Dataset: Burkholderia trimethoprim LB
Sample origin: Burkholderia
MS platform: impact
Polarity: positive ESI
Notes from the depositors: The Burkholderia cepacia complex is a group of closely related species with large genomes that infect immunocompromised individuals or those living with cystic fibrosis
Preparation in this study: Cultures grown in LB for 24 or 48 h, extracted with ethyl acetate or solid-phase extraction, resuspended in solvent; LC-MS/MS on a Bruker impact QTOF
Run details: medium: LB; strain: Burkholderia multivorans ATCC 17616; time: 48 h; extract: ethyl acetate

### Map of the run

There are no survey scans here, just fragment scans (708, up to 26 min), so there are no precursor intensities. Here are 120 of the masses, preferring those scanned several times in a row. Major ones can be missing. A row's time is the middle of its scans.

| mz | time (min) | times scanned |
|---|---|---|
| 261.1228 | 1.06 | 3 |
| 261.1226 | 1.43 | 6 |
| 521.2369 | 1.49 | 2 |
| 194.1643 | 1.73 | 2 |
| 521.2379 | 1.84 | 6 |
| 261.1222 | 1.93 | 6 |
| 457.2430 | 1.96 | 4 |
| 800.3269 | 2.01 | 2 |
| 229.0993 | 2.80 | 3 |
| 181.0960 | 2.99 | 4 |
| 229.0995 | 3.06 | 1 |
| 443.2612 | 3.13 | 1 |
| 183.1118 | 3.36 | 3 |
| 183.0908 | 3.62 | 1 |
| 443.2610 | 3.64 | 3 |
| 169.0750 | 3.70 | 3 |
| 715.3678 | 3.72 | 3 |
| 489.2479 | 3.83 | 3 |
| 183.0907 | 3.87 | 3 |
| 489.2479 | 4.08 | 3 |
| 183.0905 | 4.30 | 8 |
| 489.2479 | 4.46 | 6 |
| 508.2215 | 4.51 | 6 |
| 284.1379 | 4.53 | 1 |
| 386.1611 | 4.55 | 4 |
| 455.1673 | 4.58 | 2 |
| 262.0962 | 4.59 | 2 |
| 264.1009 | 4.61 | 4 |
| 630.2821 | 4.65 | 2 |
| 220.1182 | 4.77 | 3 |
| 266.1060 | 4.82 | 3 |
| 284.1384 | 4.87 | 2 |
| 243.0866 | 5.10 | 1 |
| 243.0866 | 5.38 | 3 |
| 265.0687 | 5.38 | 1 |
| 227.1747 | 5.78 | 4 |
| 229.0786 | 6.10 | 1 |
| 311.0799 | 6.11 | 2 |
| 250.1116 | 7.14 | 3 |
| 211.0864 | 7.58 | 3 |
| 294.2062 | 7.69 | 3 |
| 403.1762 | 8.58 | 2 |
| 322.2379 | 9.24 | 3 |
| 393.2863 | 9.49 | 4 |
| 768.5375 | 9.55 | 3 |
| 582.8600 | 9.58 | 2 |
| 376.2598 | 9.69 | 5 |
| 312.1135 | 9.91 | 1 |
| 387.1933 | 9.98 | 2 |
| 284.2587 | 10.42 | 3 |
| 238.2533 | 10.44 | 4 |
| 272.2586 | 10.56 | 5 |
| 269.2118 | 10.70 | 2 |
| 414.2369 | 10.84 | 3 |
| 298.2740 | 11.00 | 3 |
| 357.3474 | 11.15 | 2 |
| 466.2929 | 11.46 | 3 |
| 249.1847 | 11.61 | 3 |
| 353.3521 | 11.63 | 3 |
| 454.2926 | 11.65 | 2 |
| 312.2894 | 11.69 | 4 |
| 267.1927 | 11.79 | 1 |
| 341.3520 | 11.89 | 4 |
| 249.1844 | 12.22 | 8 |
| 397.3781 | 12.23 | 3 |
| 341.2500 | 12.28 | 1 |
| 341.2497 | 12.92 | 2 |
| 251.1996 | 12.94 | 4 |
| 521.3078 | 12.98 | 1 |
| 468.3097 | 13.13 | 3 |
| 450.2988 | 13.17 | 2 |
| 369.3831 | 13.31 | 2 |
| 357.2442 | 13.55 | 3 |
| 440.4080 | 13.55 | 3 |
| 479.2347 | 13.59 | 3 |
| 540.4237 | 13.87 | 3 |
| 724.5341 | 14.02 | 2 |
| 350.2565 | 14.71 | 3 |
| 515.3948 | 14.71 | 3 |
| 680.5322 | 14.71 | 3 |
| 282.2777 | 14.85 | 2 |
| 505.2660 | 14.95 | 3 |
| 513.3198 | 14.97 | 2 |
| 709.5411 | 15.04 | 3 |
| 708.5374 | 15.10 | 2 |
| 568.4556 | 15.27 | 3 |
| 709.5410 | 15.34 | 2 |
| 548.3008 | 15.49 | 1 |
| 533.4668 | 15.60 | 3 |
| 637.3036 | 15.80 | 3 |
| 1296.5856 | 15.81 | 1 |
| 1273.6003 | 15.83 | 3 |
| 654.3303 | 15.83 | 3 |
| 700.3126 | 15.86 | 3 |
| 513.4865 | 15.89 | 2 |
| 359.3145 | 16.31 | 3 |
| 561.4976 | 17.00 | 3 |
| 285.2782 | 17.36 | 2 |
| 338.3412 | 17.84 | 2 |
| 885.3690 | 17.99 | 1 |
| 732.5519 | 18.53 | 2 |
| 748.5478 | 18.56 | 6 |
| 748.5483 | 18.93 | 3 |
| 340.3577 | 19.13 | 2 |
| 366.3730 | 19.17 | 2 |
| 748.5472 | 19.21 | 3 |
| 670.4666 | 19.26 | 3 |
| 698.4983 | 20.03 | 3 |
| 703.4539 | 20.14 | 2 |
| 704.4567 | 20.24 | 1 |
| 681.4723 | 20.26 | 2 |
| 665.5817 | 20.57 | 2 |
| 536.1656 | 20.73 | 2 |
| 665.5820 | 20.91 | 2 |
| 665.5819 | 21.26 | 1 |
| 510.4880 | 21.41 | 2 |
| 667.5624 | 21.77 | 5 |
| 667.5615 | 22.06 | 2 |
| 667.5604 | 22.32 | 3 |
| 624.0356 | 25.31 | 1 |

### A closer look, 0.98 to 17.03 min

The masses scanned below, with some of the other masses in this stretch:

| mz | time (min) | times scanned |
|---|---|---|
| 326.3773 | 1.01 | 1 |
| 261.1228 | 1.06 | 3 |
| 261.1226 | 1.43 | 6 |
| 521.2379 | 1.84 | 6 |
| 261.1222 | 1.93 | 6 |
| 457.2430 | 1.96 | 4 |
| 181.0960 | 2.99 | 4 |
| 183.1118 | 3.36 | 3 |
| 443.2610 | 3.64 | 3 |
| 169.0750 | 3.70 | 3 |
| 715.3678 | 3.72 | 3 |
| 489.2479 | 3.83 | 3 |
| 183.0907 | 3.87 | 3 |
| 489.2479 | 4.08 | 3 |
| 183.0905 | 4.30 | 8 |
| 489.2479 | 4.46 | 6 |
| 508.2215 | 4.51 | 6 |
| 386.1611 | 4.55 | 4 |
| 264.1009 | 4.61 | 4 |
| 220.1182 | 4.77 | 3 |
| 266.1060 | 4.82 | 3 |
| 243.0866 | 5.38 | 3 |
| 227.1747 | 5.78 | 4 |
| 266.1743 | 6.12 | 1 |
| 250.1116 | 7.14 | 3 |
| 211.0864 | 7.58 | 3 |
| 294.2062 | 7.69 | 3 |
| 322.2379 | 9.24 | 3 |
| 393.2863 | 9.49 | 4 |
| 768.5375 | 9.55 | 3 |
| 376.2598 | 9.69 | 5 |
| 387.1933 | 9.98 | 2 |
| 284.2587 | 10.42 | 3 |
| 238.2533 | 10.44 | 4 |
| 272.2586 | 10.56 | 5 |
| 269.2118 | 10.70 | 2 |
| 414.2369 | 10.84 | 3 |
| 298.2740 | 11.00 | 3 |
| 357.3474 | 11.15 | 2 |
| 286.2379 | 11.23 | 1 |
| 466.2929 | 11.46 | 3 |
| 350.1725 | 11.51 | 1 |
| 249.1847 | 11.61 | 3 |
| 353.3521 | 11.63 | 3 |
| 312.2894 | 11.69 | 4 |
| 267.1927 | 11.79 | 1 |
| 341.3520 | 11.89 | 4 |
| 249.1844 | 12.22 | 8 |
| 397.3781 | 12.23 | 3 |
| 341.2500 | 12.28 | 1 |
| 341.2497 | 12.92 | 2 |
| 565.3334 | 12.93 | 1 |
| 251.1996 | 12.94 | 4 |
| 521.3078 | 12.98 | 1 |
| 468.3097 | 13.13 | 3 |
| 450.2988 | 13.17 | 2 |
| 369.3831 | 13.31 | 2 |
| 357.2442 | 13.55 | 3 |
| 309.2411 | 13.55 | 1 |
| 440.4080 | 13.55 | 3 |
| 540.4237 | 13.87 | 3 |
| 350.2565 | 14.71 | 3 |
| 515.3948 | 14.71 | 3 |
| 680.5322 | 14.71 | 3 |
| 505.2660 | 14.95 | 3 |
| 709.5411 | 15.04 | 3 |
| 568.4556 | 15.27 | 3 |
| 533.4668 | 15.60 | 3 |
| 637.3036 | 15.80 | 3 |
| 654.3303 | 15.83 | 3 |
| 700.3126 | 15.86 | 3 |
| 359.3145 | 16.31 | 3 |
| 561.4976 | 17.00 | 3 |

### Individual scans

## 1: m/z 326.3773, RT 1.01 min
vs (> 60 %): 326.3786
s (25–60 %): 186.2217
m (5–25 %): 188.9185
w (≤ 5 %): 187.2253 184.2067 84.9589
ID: The ion is C22H48N+. Confidence 1.00.

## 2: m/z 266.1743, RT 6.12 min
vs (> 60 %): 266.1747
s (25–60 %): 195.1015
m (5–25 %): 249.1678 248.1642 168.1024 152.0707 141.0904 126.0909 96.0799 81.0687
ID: The ion is C15H24NO3+. Confidence 1.00.

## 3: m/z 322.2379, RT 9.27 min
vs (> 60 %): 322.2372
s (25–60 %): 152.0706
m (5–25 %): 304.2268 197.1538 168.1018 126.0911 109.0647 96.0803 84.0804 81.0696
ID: Likely formula C19H31NO3 ([M+H]+, ion C19H32NO3+). Confidence 0.72.

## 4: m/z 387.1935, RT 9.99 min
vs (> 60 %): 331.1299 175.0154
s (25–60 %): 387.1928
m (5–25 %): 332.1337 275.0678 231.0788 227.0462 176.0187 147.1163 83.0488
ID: Ion formula probably C19H32O6P+. Confidence 0.66.
Possible structures for C19H31O6P [M+H]+ (probability):
  CC(C)(C)c1ccc(OP2(=O)OCC(CO)(CO)CO2)c(C(C)(C)C)c1 (in silico) 18%
  other 82%

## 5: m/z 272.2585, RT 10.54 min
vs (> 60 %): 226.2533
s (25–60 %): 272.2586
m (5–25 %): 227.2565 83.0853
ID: [M+H]+ of C16H33NO2; a weak lead is 2-aminohexadecanoic acid, CCCCCCCCCCCCCCC(N)C(=O)O or something close to it. Confidence 0.53. Likely class: Carboxylic acids and derivatives.

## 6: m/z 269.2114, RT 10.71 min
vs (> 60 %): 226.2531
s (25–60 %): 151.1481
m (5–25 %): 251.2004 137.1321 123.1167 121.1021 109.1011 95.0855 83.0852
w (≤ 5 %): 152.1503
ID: Losses from the precursor: H2O to 251.2004. Low-mass fragments fit 151.1481 C11H19+, 137.1321 C10H17+, 123.1167 C9H15+, 109.1011 C8H13+, 95.0855 C7H11+.

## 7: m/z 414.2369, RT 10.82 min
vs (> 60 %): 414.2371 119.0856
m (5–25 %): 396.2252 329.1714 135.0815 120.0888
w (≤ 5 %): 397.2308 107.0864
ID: Losses from the precursor: H2O to 396.2252. Low-mass fragments fit 119.0856 C9H11+.

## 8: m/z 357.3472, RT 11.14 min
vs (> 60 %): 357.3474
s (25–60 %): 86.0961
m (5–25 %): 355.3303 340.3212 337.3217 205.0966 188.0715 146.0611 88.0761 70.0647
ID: Likely formula C21H44N2O2 ([M+H]+, ion C21H45N2O2+). Confidence 0.83.
Possible structures for C21H44N2O2 [M+H]+ (probability):
  CCCCCCCCCCCCCC(O)CC(=O)NCCCCCN (in silico) 12%
  NCCCCCNC(=O)CCCCCCCCCCCCCCCO (in silico) 4%
  other 84%

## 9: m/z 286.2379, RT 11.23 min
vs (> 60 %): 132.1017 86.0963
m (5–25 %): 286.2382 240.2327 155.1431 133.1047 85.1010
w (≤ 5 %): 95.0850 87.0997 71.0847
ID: [M+H]+ of C16H31NO3; a weak lead is 2-(decanoylamino)hexanoic acid, CCCCCCCCCC(=O)NC(CCCC)C(=O)O or something close to it. Confidence 0.51. Likely class: Carboxylic acids and derivatives.

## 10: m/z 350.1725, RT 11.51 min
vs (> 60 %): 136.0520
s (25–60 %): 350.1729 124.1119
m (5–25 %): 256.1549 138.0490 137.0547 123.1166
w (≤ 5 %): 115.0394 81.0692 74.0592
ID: Low-mass fragments fit 124.1119 C8H14N+, 123.1166 C9H15+.

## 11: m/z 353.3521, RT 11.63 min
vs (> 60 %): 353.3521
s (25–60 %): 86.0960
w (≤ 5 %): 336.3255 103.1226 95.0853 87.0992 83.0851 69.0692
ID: Level 3: related to FA 17:1 amide of putrescine, with +CH2 (+14.0157 Da). 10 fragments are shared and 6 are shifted. So [M+H]+ of C22H44N2O. Suggests one more CH2 (methylated form or homolog). The formula is firmer than the structure.

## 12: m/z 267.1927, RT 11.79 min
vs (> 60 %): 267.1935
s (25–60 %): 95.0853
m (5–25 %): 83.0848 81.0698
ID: Ion formula probably C16H27O3+. This ion alone may not settle the call. Confidence 0.60.

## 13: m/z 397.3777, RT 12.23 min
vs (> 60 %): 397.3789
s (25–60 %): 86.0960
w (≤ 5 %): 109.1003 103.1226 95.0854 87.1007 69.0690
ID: Likely formula C24H48N2O2 ([M+H]+, ion C24H49N2O2+). Confidence 0.87.

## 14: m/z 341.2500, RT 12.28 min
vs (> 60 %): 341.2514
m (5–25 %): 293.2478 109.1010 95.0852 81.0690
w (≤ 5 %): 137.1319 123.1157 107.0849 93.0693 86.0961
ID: Losses from the precursor: CH4S to 293.2478. Low-mass fragments fit 137.1319 C10H17+, 109.1010 C8H13+, 107.0849 C8H11+, 95.0852 C7H11+, 86.0961 C5H12N+.

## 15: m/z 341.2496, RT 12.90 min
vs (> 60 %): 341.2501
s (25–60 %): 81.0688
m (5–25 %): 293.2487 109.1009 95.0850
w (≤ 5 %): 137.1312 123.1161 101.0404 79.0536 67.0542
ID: Ion formula probably C20H37O2S+. Confidence 0.66.

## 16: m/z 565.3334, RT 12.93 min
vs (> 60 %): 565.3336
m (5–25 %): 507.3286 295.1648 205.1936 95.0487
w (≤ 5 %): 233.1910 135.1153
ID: [M+Na]+ of C29H50O9; a weak lead is CCCCCCCCCc1ccc(OCCOCCOCCOCCOCCOCCOCC(=O)O)cc1 or something close to it. This ion alone may not settle the call. Confidence 0.51.

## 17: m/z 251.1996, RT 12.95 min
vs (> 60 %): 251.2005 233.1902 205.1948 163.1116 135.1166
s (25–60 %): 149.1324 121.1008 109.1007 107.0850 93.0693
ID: Likely formula C16H26O2 ([M+H]+, ion C16H27O2+). Confidence 0.82.
Possible structures for C16H26O2 [M+H]+ (probability):
  3,7,10,11-tetramethyldodeca-2,4,10-trienoic acid, CC(C=CCC(C)CCC(C)=C(C)C)=CC(=O)O 9%
  3,7,11-trimethyltrideca-2,4,10-trienoic acid, CCC(C)=CCCC(C)CC=CC(C)=CC(=O)O 7%
  Sclareolide, CC1(C)CCCC2(C)C1CCC1(C)OC(=O)CC12 4%
  other 80%

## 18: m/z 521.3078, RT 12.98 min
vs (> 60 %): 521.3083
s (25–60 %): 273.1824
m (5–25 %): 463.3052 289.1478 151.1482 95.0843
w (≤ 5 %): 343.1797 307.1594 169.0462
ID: Ion formula probably C27H46NaO8+. This scan alone may not settle the call. Confidence 0.76.
Possible structures for C27H46O8 [M+Na]+ (probability):
  CCCCCCCCCc1ccc(OCCOCCOCCOCCOCCOCC(=O)O)cc1 17%
  CCC(C)CCC(CC)c1ccc(OCCOCCOCCOCCOCCOCC(=O)O)cc1 3%
  other 80%

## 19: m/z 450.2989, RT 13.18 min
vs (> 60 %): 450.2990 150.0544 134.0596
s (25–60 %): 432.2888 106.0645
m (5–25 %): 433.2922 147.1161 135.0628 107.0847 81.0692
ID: Ion formula probably C29H40NO3+. Confidence 0.70.

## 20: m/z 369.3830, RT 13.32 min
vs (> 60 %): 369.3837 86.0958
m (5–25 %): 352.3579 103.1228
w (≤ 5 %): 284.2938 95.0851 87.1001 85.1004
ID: Likely formula C23H48N2O ([M+H]+, ion C23H49N2O+). Confidence 0.99.

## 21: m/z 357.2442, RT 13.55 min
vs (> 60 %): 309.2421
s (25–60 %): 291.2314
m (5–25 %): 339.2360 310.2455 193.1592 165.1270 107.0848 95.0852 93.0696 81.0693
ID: Formula candidates: C20H37O3S+ 0.70. Losses from the precursor: CH4S to 309.2421. Low-mass fragments fit 107.0848 C8H11+, 95.0852 C7H11+, 93.0696 C7H9+, 81.0693 C6H9+.

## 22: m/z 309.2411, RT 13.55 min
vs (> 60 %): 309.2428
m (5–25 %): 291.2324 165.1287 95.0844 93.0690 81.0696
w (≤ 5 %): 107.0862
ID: The ion is C19H33O3+. Confidence 1.00.

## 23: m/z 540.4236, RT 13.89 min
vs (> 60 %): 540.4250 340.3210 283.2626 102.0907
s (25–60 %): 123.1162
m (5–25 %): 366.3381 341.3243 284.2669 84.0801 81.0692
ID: Likely formula C31H57NO6 ([M+H]+, ion C31H58NO6+). Confidence 0.79.
Possible structures for C31H57NO6 [M+H]+ (probability):
  CCCCCCCCCCCCCCCC(=O)OCCN1C(C)(C)CC(OC(=O)CCC(=O)O)CC1(C)C (in silico) 23%
  other 77%

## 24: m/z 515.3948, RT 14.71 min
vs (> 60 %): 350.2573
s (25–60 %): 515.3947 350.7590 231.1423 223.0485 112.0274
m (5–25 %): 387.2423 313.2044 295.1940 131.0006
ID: No annotation.

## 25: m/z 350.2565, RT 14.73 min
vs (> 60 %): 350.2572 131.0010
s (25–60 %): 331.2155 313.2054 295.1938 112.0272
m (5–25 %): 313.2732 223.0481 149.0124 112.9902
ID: Unassigned.

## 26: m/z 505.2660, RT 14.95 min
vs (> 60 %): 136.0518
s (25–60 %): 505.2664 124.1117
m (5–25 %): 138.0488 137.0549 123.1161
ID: Low-mass fragments fit 124.1117 C8H14N+, 123.1161 C9H15+.

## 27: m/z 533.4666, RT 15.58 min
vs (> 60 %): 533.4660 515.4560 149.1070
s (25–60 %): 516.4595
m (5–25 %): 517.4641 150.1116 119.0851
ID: Formula C33H60N2O3 ([M+H]+), rings plus double bonds: 5. No structure assigned.

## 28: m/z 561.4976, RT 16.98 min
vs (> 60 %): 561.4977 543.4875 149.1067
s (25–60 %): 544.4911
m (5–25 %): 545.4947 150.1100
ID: Ion formula probably C35H65N2O3+. Confidence 0.64.

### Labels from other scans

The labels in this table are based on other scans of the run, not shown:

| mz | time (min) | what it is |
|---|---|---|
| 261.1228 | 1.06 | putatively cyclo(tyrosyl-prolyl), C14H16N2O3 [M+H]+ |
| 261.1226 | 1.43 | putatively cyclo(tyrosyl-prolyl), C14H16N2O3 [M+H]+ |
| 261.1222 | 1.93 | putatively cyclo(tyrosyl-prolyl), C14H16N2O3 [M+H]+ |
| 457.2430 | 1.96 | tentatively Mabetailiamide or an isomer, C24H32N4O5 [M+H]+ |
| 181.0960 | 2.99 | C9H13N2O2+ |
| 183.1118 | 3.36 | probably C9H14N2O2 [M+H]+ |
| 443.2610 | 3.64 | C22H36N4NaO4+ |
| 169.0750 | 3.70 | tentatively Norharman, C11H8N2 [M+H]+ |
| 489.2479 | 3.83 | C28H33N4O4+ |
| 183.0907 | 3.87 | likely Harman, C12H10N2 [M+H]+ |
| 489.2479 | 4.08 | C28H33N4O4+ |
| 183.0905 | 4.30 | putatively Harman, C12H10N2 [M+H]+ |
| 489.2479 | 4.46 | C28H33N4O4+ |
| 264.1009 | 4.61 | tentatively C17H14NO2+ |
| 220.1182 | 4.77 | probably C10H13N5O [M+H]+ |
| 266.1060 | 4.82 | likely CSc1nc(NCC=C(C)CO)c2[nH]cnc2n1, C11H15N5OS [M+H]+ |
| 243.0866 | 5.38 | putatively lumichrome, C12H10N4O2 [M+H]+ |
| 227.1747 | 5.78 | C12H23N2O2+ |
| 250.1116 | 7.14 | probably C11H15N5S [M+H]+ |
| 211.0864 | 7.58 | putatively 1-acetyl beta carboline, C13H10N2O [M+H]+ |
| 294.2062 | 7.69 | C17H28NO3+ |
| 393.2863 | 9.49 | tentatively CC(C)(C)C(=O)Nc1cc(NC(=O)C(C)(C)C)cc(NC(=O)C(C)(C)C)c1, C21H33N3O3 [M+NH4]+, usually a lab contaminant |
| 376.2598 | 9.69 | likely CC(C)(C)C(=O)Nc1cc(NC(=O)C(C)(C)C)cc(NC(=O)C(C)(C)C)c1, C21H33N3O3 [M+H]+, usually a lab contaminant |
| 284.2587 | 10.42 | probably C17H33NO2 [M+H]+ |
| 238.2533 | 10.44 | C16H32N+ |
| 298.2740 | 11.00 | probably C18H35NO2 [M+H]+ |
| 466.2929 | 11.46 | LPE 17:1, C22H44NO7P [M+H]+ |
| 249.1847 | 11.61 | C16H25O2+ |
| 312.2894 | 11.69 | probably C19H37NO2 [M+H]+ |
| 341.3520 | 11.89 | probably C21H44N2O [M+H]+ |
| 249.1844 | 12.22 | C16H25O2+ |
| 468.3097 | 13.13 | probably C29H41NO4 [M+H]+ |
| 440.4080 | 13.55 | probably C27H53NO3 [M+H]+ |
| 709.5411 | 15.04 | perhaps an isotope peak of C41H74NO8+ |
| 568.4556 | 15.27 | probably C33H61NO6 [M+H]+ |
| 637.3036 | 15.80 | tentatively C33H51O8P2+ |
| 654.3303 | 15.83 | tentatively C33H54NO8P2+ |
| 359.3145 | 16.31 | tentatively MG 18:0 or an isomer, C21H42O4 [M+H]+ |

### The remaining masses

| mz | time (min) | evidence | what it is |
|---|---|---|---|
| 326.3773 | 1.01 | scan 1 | C22H48N+ |
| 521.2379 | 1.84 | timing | probably [2M+H]+ of the molecule that gives 261.1222 (putatively cyclo(tyrosyl-prolyl)) |
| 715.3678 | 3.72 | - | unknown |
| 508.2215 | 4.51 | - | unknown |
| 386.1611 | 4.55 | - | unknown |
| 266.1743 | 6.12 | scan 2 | C15H24NO3+ |
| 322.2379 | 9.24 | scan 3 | probably C19H31NO3 [M+H]+ |
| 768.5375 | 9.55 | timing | probably [2M+NH4]+ of the molecule that gives 393.2863 (C21H33N3O3), usually a lab contaminant |
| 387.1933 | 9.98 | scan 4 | tentatively C19H32O6P+ |
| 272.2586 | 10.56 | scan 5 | tentatively 2-aminohexadecanoic acid or an isomer, C16H33NO2 [M+H]+ |
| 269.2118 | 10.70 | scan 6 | unknown |
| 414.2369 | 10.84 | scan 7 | unknown |
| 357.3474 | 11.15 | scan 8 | probably C21H44N2O2 [M+H]+ |
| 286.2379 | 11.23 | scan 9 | tentatively 2-(decanoylamino)hexanoic acid or an isomer, C16H31NO3 [M+H]+ |
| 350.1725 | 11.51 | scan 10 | unknown |
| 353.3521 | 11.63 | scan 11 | probably C22H44N2O [M+H]+ |
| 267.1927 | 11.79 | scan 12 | tentatively C16H27O3+ |
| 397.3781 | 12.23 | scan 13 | probably C24H48N2O2 [M+H]+ |
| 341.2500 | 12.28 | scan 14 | unknown |
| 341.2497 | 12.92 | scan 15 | tentatively C20H37O2S+ |
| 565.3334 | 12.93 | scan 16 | tentatively CCCCCCCCCc1ccc(OCCOCCOCCOCCOCCOCCOCC(=O)O)cc1 or an isomer, C29H50O9 [M+Na]+, usually a lab contaminant |
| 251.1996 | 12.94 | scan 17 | probably C16H26O2 [M+H]+ |
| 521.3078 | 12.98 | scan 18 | tentatively C27H46NaO8+ |
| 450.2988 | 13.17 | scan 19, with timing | probably [M+H-H2O]+ of the molecule that gives 468.3097 (C29H41NO4) |
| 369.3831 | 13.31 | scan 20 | probably C23H48N2O [M+H]+ |
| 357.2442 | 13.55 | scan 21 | unknown |
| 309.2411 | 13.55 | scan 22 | C19H33O3+ |
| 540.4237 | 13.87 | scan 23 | probably C31H57NO6 [M+H]+ |
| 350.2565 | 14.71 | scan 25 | unknown |
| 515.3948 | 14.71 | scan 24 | unknown |
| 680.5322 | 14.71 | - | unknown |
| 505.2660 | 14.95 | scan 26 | unknown |
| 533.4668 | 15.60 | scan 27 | probably C33H60N2O3 [M+H]+ |
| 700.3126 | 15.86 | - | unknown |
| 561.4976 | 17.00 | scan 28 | tentatively C35H65N2O3+ |

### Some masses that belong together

- At 1.93 min, 2 masses probably come from one molecule, putatively cyclo(tyrosyl-prolyl) (C14H16N2O3): 261.1222 [M+H]+ and 521.2379 [2M+H]+.
- At 9.49 min, 2 masses probably come from one molecule, tentatively CC(C)(C)C(=O)Nc1cc(NC(=O)C(C)(C)C)cc(NC(=O)C(C)(C)C)c1 (C21H33N3O3), usually a lab contaminant: 393.2863 [M+NH4]+ and 768.5375 [2M+NH4]+.
- At 13.13 min, 2 masses probably come from one molecule, C29H41NO4: 468.3097 [M+H]+ and 450.2988 [M+H-H2O]+.